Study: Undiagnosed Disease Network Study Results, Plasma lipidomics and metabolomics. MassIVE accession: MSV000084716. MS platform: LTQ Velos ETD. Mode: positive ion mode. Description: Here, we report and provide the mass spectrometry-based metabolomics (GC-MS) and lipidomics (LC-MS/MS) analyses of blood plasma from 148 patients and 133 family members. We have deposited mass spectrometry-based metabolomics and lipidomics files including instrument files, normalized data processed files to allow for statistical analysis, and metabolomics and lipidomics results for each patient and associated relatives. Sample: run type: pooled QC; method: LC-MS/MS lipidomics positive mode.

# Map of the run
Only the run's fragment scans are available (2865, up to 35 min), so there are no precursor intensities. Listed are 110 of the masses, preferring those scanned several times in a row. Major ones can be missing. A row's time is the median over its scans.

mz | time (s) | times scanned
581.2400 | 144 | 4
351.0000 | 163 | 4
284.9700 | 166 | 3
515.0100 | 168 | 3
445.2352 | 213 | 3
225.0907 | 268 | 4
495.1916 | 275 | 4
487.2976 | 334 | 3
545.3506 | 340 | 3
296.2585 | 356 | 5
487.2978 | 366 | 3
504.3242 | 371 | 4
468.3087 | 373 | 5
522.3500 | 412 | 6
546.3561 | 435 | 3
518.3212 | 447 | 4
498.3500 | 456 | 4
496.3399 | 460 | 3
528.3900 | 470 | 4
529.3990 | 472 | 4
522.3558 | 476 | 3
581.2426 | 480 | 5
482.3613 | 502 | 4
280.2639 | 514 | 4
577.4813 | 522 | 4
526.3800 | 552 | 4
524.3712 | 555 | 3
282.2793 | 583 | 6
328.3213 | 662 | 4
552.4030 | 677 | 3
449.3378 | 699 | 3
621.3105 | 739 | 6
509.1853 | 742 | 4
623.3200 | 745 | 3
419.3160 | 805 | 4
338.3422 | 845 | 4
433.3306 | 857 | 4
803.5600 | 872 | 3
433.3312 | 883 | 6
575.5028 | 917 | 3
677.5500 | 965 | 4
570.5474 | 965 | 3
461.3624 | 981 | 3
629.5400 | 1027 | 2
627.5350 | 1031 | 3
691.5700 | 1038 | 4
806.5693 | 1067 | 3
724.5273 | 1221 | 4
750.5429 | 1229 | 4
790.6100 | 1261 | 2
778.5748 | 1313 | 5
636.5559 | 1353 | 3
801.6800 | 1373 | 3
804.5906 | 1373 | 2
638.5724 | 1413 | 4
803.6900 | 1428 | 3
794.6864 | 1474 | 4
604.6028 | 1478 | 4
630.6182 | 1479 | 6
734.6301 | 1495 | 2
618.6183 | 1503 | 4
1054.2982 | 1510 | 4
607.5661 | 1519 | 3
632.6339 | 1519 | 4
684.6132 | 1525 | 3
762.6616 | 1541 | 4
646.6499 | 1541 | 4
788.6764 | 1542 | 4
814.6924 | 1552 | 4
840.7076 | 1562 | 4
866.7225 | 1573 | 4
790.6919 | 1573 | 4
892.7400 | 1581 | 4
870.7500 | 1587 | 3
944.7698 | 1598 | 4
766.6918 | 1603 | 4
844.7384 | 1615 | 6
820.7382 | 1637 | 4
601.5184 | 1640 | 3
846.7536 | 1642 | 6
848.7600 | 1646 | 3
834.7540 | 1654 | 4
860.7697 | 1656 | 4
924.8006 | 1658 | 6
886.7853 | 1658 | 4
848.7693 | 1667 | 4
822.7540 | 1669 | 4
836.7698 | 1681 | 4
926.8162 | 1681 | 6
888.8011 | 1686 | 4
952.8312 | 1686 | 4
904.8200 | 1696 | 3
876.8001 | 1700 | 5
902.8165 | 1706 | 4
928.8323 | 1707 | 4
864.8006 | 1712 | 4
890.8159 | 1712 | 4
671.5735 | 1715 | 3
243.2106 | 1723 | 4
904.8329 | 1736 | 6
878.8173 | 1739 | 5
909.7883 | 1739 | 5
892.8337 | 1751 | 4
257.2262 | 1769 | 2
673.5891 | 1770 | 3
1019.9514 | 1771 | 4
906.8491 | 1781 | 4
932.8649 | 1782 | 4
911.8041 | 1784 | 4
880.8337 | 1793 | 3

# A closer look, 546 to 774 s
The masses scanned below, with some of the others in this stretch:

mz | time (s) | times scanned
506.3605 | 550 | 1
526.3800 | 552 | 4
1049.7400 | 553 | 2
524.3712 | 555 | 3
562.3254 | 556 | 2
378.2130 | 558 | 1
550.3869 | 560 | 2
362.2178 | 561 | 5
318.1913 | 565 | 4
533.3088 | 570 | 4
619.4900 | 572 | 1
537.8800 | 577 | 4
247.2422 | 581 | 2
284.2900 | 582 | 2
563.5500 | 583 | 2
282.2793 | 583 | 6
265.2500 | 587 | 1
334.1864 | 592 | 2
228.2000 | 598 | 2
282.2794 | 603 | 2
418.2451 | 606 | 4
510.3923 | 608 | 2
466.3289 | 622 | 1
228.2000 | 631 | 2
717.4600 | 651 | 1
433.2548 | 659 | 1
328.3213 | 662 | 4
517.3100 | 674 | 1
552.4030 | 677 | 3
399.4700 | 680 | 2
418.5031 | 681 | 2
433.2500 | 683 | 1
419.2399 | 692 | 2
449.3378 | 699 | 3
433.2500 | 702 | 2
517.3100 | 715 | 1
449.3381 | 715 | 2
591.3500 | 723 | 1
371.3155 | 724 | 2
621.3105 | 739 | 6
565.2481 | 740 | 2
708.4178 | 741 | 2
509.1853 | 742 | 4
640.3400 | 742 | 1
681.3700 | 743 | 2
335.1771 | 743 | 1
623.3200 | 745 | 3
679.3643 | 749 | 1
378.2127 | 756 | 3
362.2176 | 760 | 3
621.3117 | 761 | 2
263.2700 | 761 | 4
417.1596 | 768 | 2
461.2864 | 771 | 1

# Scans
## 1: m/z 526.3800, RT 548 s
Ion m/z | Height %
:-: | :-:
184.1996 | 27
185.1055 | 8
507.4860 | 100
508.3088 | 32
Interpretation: Ion formula probably C26H55NO7P+. What was isolated is the M+2 isotope of that ion.

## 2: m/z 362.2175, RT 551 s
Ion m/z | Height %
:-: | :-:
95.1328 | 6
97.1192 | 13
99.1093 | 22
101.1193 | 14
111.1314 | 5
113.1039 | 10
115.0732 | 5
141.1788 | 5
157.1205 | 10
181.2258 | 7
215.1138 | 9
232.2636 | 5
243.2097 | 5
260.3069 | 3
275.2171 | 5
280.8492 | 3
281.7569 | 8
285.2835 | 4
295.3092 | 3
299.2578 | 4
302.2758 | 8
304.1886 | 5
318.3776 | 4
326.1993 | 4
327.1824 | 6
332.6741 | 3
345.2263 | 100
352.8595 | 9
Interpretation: The ion is C17H32NO7+. A better scan would help confirm this.

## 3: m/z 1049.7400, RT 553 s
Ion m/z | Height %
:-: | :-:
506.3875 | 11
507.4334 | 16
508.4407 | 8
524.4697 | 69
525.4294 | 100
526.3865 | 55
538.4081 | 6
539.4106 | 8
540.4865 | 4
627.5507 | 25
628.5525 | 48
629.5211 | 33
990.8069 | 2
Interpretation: The ion is C52H109N2O14P2+. What was isolated is the M+2 isotope of that ion.

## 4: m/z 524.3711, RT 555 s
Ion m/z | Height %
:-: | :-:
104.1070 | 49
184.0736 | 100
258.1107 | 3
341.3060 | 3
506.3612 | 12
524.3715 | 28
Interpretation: Lipid: LPC 18:0 (C26H54NO7P, [M+H]+). Branching and the place of the chain on the backbone are not determined.
Peak assignments: m/z 524.3715 C26H55NO7P+ (precursor) | m/z 506.3612 C26H53NO6P+ (loss of H2O) | m/z 184.0736 C5H15NO4P+ | m/z 104.1070 C5H14NO+

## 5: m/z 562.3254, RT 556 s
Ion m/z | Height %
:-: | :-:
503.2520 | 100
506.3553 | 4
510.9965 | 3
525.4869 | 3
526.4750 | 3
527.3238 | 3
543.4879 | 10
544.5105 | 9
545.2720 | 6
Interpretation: Elutes with scan 4, and together they fit one molecule, C26H54NO7P, as [M+H]+ there and [M+K]+ here. Likely the lipid LPC 18:0 (C26H54NO7P, [M+K]+). A better scan would help confirm this.
Peak assignments: m/z 503.2520 C23H45KO7P+ (loss of C3H9N)

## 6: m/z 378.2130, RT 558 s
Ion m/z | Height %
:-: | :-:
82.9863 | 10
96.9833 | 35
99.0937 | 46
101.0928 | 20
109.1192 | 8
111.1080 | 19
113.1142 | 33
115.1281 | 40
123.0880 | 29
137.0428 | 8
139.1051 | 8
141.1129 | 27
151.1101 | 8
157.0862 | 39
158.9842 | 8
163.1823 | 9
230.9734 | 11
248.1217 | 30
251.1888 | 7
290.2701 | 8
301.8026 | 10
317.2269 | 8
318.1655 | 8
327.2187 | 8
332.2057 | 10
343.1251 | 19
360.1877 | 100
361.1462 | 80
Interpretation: By mass alone: 157.0862 C8H13O3+, 141.1129 C6H13N4+. Formula: undetermined. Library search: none.

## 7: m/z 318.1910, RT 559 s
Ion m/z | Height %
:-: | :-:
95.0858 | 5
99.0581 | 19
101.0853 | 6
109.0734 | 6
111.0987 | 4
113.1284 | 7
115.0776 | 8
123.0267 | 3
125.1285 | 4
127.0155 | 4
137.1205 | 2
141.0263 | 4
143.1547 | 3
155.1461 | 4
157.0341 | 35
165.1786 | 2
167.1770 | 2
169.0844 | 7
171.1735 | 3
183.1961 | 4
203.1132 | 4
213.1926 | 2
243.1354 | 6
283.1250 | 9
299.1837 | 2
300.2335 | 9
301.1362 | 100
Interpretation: The ion is C15H28NO6+. A better scan would help confirm this. Much of the strong signal is not assigned to this ion.

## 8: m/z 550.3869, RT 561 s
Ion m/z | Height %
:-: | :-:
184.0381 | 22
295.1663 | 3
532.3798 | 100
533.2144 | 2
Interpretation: The ion is C28H57NO7P+. A better scan would help confirm this.

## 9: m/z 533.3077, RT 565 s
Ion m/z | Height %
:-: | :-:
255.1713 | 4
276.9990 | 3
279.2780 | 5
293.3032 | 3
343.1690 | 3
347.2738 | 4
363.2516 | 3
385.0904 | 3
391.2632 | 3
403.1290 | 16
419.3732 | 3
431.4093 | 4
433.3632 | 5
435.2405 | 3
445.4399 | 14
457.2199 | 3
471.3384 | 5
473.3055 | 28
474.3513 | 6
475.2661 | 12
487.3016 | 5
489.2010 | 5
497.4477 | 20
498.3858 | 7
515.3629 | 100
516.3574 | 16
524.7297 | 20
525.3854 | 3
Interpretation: Ion formula probably C28H46NaO8+. A better scan would help confirm this.

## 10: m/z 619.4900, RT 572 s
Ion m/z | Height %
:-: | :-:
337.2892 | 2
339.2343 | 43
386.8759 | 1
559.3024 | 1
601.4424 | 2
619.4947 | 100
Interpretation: Ion formula probably C36H68NaO6+. A better scan would help confirm this.

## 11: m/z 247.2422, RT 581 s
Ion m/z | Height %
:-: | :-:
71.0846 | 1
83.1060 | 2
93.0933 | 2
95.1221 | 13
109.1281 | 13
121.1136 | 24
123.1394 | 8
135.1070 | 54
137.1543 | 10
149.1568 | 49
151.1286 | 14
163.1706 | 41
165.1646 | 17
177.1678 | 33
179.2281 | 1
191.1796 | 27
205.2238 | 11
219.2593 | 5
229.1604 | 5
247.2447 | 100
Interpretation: Neutral losses: C4H8 to 191.1796. By mass alone: 165.1646 C12H21+. Formula: undetermined. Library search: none.

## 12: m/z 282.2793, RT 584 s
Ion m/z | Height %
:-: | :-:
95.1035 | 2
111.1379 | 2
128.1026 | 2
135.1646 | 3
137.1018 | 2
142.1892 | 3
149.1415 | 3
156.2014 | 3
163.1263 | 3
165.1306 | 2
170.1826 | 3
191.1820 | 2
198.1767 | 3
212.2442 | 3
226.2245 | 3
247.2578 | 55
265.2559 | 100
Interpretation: The ion is C18H36NO+. A better scan would help confirm this.

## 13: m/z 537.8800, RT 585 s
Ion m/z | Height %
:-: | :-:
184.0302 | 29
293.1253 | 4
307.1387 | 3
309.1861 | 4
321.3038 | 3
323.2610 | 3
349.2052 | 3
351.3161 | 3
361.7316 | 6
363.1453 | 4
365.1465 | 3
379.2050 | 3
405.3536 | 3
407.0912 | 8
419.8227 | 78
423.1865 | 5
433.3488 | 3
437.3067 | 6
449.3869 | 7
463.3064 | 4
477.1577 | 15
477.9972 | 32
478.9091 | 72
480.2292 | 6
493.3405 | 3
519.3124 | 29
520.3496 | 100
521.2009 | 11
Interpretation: Likely inorganic or metal-containing ion. A better scan would help confirm this.

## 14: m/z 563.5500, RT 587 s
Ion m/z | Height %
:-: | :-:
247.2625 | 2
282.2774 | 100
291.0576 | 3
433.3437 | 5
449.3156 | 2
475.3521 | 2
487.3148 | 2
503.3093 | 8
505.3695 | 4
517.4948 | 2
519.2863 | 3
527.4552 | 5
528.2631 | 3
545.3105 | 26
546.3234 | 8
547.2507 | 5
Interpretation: Ion formula probably C36H71N2O2+. A better scan would help confirm this.

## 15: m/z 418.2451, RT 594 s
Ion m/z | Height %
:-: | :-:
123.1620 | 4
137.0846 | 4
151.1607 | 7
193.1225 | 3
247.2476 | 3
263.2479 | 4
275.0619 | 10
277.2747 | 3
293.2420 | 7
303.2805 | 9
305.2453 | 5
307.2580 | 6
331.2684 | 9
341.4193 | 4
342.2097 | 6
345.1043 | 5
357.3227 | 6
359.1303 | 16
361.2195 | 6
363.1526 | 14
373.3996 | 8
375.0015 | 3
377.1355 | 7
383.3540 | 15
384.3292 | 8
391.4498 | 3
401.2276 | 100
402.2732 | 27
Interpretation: Ion formula probably C20H36NO8+. A better scan would help confirm this. Much of the strong signal is not assigned to this ion.

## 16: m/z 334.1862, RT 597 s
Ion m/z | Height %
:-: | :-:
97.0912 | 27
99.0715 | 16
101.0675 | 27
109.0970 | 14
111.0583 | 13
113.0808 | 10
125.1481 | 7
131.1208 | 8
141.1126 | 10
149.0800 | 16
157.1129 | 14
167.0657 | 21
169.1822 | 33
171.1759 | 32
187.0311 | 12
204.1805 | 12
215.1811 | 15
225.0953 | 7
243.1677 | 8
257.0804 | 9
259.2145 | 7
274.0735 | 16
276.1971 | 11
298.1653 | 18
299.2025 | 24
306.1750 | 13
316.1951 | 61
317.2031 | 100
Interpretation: The ion is C15H28NO7+. A better scan would help confirm this.

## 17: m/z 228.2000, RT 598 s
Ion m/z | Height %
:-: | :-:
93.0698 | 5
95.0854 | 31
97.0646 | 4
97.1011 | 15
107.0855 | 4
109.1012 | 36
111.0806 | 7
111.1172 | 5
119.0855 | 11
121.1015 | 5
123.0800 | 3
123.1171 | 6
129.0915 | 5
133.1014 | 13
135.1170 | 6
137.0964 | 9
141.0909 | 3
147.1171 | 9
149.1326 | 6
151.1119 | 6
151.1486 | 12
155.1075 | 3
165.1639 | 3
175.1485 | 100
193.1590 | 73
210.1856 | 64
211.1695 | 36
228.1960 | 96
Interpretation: Formula: undetermined. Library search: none.

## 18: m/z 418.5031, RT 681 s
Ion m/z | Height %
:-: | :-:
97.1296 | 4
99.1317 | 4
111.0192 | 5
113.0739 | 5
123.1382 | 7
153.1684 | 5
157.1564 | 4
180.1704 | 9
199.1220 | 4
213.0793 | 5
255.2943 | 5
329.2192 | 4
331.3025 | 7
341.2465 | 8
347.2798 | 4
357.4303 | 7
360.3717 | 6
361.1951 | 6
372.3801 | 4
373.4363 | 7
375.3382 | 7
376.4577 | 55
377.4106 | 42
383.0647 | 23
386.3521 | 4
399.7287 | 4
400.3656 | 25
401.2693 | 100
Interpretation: Neutral losses: C3H6 to 376.4577. By mass alone: 111.0192 C4H3N2O2+. Formula: undetermined. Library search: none.

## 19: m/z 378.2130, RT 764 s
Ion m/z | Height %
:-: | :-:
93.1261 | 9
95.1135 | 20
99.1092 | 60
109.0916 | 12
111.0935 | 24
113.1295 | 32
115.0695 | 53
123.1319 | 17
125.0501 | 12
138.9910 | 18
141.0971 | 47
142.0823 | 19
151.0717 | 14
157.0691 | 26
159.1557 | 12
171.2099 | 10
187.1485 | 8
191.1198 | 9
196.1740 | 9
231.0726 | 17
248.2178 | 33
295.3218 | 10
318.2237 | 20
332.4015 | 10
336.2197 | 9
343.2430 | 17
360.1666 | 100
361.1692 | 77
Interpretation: Ion formula probably C17H32NO8+. A better scan would help confirm this.

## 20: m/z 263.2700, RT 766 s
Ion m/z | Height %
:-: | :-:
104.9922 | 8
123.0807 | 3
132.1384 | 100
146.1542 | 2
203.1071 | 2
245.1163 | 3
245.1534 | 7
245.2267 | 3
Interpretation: Ion formula probably C14H35N2O2+.
Peak assignments: m/z 132.1384 C7H18NO+

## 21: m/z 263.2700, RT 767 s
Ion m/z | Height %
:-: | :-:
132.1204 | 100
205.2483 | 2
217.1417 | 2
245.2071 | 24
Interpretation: Ion formula probably C14H35N2O2+. A better scan would help confirm this. Much of the strong signal is not assigned to this ion.

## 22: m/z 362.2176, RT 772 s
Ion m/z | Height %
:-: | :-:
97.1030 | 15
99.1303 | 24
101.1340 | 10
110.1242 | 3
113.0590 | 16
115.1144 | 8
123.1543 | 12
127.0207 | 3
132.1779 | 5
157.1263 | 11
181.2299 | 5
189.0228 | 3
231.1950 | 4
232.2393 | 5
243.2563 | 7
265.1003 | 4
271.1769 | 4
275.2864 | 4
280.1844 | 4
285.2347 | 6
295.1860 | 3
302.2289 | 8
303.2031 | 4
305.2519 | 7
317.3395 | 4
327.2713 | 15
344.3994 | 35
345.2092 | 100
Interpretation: The ion is C17H32NO7+. A better scan would help confirm this.

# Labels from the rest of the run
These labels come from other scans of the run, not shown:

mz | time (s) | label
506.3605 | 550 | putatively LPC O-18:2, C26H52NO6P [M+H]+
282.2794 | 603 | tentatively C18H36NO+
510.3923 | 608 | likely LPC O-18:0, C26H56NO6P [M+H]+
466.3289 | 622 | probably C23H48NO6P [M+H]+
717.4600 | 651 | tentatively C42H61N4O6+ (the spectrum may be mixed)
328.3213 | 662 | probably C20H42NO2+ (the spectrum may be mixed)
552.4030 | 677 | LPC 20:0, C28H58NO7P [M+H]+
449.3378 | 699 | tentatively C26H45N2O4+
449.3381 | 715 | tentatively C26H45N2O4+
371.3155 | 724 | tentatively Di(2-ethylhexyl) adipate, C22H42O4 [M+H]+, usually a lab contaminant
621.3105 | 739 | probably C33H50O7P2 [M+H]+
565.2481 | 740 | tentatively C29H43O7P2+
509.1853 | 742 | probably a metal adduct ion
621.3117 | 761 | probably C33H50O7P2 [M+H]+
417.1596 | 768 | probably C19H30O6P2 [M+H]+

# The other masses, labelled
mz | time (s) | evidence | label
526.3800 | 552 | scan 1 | perhaps an isotope peak of C26H55NO7P+
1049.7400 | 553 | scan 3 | perhaps an isotope peak of C52H109N2O14P2+
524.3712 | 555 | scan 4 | LPC 18:0, C26H54NO7P [M+H]+
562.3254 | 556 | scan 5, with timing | probably [M+K]+ of the molecule that gives 524.3712 (LPC 18:0)
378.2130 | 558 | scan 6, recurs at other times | no label (perhaps background, or a peak's tail)
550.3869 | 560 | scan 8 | probably C28H57NO7P+
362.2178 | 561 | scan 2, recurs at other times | probably C17H32NO7+ (perhaps background, or a peak's tail)
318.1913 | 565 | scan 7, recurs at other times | probably C15H28NO6+ (the spectrum may be mixed) (perhaps background, or a peak's tail)
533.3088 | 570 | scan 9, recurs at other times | tentatively C28H46NaO8+ (perhaps background, or a peak's tail)
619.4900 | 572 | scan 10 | tentatively C36H68NaO6+
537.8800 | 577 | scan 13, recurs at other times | probably an inorganic or metal-containing ion (perhaps background, or a peak's tail)
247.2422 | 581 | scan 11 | no label
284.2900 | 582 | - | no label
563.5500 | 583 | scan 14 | tentatively C36H71N2O2+
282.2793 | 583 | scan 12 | probably C18H36NO+
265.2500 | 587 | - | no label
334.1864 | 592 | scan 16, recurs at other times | probably C15H28NO7+ (perhaps background, or a peak's tail)
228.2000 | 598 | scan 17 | no label
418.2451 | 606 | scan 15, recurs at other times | tentatively C20H36NO8+ (the spectrum may be mixed) (perhaps background, or a peak's tail)
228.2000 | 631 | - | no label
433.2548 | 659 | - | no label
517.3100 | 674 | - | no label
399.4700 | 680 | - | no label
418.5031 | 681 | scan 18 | no label
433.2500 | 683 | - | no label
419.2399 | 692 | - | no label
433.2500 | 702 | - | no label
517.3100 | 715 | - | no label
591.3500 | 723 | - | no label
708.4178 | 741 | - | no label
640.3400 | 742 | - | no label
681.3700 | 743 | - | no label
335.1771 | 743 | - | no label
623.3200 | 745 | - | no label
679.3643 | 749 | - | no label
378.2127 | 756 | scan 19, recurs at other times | tentatively C17H32NO8+ (perhaps background, or a peak's tail)
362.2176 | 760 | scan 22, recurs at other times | probably C17H32NO7+ (perhaps background, or a peak's tail)
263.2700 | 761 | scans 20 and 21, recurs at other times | tentatively C14H35N2O2+ (perhaps background, or a peak's tail)
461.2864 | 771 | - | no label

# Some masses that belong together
- At 555 s, 2 masses probably come from one molecule, LPC 18:0 (C26H54NO7P): 524.3712 [M+H]+ and 562.3254 [M+K]+.